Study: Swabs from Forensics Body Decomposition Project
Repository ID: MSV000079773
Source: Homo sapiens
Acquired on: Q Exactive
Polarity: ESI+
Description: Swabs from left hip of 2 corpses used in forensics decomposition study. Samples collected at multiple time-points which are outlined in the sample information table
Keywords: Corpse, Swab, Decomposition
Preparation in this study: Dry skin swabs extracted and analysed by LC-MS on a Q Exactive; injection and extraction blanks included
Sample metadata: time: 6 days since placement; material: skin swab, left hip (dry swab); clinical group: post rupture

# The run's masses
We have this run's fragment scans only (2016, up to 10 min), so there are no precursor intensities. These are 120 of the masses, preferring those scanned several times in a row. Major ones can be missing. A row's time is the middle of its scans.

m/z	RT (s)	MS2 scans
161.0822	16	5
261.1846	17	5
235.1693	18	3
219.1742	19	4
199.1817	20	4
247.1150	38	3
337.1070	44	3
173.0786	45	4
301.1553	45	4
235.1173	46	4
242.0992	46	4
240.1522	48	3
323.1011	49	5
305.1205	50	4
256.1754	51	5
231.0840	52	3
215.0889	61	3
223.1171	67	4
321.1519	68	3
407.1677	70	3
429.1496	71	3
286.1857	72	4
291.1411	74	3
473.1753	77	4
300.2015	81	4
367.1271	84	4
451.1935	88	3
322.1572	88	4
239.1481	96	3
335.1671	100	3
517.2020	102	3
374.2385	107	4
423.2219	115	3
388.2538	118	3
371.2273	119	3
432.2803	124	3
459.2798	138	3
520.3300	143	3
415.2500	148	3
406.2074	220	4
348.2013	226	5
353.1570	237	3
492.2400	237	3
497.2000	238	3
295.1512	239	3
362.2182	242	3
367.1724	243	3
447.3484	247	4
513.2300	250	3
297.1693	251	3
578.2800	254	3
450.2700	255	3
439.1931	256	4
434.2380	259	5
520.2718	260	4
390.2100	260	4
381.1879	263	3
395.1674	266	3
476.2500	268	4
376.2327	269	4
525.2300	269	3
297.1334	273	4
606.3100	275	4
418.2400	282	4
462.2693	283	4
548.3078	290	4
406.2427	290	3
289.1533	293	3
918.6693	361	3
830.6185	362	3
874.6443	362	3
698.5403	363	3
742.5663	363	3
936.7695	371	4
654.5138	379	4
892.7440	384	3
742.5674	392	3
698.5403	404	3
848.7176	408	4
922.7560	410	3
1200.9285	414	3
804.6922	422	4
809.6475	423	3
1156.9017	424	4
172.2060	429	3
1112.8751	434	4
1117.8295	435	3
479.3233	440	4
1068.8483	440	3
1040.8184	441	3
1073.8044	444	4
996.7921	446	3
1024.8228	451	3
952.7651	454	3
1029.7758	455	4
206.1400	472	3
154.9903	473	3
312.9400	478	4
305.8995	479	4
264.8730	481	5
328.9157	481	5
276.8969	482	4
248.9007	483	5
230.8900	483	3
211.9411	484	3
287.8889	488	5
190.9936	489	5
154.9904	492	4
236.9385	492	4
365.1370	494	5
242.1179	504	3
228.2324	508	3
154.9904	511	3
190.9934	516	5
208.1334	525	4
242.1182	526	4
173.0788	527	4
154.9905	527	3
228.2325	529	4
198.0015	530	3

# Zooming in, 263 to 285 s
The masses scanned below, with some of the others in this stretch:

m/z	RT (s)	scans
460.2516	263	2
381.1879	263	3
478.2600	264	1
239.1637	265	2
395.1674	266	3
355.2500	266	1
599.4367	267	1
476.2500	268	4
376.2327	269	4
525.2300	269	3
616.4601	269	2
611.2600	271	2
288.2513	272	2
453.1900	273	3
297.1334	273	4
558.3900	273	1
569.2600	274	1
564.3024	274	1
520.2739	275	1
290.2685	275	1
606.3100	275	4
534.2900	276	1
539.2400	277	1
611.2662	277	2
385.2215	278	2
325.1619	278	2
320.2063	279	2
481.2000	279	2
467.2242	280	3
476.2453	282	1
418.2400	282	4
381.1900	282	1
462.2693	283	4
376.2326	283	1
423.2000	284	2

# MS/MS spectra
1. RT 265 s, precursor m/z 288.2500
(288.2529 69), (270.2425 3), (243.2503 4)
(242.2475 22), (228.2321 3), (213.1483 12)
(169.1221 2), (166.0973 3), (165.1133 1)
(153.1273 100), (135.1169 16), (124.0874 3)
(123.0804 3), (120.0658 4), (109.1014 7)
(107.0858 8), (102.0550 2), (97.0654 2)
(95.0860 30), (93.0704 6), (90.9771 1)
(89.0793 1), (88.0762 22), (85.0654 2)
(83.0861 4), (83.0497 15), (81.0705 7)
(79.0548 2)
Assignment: Low-mass fragments fit 88.0762 C4H10NO+, 81.0705 C6H9+. Formula: undetermined. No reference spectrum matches.

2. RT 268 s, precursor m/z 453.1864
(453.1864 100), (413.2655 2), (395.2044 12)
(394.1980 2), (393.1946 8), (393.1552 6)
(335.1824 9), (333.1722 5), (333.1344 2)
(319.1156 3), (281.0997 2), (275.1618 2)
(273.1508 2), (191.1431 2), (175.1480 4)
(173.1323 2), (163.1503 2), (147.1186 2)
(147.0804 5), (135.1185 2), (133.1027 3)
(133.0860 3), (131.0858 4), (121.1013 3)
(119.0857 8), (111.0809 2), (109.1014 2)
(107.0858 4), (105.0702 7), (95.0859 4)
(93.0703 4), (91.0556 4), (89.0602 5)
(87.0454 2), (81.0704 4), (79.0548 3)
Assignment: Low-mass fragments fit 119.0857 C9H11+, 105.0702 C8H9+, 95.0859 C7H11+, 93.0703 C7H9+, 89.0602 C4H9O2+. Commonly read as 89.0602 (polyethylene glycol unit), though other structures fit. Formula: undetermined. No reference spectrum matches.

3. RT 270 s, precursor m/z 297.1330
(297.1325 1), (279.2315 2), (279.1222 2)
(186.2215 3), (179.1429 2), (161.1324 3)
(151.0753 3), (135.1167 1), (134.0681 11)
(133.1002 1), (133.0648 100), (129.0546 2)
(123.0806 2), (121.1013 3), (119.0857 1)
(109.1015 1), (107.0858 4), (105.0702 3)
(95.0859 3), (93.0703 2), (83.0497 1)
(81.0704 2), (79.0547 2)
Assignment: Ion C15H21O6+, likely [M+H]+ of C15H20O6; structure open.

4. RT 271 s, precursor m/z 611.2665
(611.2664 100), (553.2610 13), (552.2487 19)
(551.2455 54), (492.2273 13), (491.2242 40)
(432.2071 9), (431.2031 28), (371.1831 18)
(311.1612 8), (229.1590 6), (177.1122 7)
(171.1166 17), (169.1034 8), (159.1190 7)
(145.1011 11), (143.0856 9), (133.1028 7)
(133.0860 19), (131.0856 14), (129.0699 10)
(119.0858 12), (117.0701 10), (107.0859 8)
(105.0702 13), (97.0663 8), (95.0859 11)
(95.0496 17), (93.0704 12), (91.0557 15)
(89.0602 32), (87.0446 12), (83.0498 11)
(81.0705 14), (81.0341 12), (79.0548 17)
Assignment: Ion C28H44NaO13+, likely [M+Na]+ of C28H44O13; structure open. This ion alone may not settle the call.

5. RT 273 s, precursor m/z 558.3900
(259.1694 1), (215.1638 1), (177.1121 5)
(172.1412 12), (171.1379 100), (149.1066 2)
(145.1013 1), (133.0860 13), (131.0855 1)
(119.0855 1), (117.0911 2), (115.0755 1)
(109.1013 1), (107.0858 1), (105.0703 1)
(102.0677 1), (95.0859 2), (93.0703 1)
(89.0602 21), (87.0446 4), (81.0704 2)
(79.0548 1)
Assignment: Likely CCCCCCCC(=O)OCCOCCOCCOCCOCCOCCOCCOCCOCCO (C26H52O11, [M+NH4]+). Likely class: Fatty Acyls.
Possible structures for C26H52O11 [M+NH4]+ (probability): CCCCCCCC(=O)OCCOCCOCCOCCOCCOCCOCCOCCOCCO: 73%; CCCCC(CC)C(=O)OCCOCCOCCOCCOCCOCCOCCOCCOCCO: 5%; not listed: 22%

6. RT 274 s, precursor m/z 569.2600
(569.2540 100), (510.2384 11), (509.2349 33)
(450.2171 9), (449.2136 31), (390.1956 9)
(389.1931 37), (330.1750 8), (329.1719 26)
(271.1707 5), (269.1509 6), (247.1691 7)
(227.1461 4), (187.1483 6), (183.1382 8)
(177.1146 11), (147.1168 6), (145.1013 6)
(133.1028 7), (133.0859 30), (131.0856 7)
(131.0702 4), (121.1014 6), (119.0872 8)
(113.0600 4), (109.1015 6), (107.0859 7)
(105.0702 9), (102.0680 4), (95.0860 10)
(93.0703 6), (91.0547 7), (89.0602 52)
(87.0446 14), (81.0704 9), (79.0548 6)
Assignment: Ion C26H42NaO12+, likely [M+Na]+ of C26H42O12; structure open. This ion alone may not settle the call.

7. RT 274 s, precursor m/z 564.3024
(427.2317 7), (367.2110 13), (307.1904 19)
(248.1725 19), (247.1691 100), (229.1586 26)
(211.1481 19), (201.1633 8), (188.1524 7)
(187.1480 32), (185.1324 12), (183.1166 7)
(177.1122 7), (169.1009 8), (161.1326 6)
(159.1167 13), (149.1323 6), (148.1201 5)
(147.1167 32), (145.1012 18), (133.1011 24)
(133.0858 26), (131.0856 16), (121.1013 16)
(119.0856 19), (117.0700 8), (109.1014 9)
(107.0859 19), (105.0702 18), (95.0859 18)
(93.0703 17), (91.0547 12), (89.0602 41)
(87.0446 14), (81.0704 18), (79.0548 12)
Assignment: Appears at about the same time as scan 6, and the two masses fit one molecule, C26H42O12, as [M+Na]+ there and [M+NH4]+ here. So this ion is probably C26H46NO12+.

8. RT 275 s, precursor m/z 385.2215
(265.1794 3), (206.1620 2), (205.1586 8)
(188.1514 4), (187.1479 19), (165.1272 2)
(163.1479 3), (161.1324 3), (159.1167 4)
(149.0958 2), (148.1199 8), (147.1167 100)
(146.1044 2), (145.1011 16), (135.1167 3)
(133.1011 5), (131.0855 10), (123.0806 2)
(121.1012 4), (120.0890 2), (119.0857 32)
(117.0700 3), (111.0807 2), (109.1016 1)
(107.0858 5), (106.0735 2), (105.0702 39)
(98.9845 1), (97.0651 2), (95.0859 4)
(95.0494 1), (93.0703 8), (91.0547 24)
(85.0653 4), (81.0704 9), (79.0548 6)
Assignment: Ion C20H33O7+, likely [M+H]+ of C20H32O7; structure open.

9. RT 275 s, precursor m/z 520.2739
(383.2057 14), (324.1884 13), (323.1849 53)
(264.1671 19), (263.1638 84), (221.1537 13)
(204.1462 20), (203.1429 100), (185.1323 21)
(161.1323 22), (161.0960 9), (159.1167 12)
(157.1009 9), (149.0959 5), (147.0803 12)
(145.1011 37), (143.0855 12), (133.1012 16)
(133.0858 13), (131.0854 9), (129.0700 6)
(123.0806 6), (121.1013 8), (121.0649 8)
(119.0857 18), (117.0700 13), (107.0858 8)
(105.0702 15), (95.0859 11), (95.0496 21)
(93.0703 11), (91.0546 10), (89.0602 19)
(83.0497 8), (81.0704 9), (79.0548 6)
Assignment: Ion C24H42NO11+, likely [M+NH4]+ of C24H38O11; structure open. This scan alone may not settle the call.

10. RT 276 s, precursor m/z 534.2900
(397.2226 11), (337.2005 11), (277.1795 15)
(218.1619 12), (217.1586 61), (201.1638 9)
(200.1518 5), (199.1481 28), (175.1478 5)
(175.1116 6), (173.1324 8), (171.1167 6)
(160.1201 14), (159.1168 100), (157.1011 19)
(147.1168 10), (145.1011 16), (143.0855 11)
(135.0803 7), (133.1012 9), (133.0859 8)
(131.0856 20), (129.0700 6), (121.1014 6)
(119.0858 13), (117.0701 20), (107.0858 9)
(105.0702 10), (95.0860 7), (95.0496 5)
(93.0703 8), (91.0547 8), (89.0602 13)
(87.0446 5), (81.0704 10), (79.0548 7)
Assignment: Ion C25H44NO11+, likely [M+NH4]+ of C25H40O11; structure open.

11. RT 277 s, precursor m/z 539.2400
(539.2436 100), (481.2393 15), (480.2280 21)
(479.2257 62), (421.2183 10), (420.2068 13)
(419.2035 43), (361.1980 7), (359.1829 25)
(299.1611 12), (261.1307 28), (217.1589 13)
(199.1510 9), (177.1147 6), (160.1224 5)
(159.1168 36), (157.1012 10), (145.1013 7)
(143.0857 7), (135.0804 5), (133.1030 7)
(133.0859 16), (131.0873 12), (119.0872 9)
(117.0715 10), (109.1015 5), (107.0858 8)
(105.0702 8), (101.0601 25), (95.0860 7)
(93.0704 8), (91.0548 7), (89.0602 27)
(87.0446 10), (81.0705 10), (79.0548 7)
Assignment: Low-mass fragments fit 159.1168 C12H15+, 157.1012 C12H13+, 89.0602 C4H9O2+, 87.0446 C4H7O2+, 81.0705 C6H9+. Commonly read as 89.0602 (polyethylene glycol unit), though other structures fit. Formula: undetermined. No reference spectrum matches.

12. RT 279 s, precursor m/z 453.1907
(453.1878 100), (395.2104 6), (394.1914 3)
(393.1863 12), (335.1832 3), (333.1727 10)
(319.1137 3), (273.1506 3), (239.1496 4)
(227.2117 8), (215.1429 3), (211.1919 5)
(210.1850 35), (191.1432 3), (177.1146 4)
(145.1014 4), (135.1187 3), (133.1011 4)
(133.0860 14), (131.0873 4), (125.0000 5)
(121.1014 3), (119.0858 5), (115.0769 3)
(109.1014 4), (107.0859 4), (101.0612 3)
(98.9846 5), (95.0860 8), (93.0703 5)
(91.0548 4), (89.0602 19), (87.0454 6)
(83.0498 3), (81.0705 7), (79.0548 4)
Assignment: Ion C24H30NaO7+, likely [M+Na]+ of C24H30O7; structure open. Likely class: Benzene and substituted derivatives. This ion alone may not settle the call.

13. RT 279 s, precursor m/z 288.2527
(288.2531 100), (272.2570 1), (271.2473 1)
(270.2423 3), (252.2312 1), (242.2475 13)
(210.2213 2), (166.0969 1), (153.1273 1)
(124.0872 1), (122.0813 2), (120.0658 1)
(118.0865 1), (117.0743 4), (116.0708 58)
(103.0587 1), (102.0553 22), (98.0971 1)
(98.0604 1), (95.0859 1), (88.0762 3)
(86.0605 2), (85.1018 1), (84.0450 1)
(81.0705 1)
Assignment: Precursor loses CH2O2 to 242.2475. [M+H]+ of C16H33NO3; a weak lead is 2-(dodecylamino)-3-hydroxybutanoic acid, CCCCCCCCCCCCNC(C(=O)O)C(C)O or something close to it.

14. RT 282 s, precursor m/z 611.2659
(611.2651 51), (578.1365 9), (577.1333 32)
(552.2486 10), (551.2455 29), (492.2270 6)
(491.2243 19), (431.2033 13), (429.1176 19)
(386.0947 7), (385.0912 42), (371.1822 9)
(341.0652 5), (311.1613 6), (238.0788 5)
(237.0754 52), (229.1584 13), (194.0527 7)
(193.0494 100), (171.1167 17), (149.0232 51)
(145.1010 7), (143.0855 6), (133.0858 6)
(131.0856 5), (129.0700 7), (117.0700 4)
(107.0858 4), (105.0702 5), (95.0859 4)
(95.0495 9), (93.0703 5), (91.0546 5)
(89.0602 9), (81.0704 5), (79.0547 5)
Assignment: Ion C28H44NaO13+, likely [M+Na]+ of C28H44O13; structure open. This ion alone may not settle the call.

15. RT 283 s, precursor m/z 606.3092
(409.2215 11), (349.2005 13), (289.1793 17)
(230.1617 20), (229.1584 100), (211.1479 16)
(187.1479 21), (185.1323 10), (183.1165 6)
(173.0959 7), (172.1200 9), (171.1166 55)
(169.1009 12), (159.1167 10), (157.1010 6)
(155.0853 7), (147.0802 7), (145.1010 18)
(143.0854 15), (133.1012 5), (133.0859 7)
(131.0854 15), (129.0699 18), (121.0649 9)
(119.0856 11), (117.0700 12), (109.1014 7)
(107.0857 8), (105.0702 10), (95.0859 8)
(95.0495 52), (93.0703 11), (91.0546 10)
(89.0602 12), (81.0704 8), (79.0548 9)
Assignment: This mass peaks at the same time as that of scan 4, and together they fit one molecule, C28H44O13, as [M+Na]+ there and [M+NH4]+ here. So this ion is probably C28H48NO13+.

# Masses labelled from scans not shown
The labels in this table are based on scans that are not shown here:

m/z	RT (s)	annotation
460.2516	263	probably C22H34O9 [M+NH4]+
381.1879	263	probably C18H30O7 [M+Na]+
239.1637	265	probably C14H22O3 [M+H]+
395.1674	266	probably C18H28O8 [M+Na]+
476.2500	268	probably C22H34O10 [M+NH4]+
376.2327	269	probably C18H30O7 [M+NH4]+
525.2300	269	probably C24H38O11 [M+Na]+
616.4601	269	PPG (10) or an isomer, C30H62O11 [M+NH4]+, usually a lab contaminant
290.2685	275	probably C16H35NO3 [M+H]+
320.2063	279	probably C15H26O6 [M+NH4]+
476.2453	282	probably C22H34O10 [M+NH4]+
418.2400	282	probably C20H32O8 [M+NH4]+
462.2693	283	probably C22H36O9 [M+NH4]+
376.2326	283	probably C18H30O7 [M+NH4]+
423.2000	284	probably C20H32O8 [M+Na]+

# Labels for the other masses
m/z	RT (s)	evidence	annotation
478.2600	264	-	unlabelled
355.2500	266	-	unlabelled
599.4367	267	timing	probably [M+H]+ of the molecule that gives 616.4601 (PPG (10) or an isomer), usually a lab contaminant
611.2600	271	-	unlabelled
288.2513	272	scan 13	tentatively 2-(dodecylamino)-3-hydroxybutanoic acid or an isomer, C16H33NO3 [M+H]+
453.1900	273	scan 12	probably C24H30O7 [M+Na]+
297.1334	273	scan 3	probably C15H20O6 [M+H]+
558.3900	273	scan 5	likely CCCCCCCC(=O)OCCOCCOCCOCCOCCOCCOCCOCCOCCO, C26H52O11 [M+NH4]+, usually a lab contaminant
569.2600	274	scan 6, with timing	probably [M+Na]+ of the molecule that gives 564.3024 (C26H42O12)
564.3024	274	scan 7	probably C26H42O12 [M+NH4]+
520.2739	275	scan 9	probably C24H38O11 [M+NH4]+
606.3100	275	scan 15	probably C28H44O13 [M+NH4]+
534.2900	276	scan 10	probably C25H40O11 [M+NH4]+
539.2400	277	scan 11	unlabelled
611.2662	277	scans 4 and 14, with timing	probably [M+Na]+ of the molecule that gives 606.3100 (C28H44O13)
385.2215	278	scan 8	probably C20H32O7 [M+H]+
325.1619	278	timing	probably [M+Na]+ of the molecule that gives 320.2063 (C15H26O6)
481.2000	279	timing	probably [M+Na]+ of the molecule that gives 476.2453 (C22H34O10)
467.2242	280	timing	probably [M+Na]+ of the molecule that gives 462.2693 (C22H36O9)
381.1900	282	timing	probably [M+Na]+ of the molecule that gives 376.2326 (C18H30O7)

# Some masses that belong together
- At 269 s, 2 masses probably come from one molecule, PPG (10) or an isomer (C30H62O11), usually a lab contaminant: 616.4601 [M+NH4]+ and 599.4367 [M+H]+.
- At 274 s, 2 masses probably come from one molecule, C26H42O12: 564.3024 [M+NH4]+ and 569.2600 [M+Na]+.
- At 275 s, 2 masses probably come from one molecule, C28H44O13: 606.3100 [M+NH4]+ and 611.2662 [M+Na]+.
- At 279 s, 2 masses probably come from one molecule, C15H26O6: 320.2063 [M+NH4]+ and 325.1619 [M+Na]+.
- At 282 s, 2 masses probably come from one molecule, C22H34O10: 476.2453 [M+NH4]+ and 481.2000 [M+Na]+.
- At 283 s, 2 masses probably come from one molecule, C22H36O9: 462.2693 [M+NH4]+ and 467.2242 [M+Na]+.
- At 283 s, 2 masses probably come from one molecule, C18H30O7: 376.2326 [M+NH4]+ and 381.1900 [M+Na]+.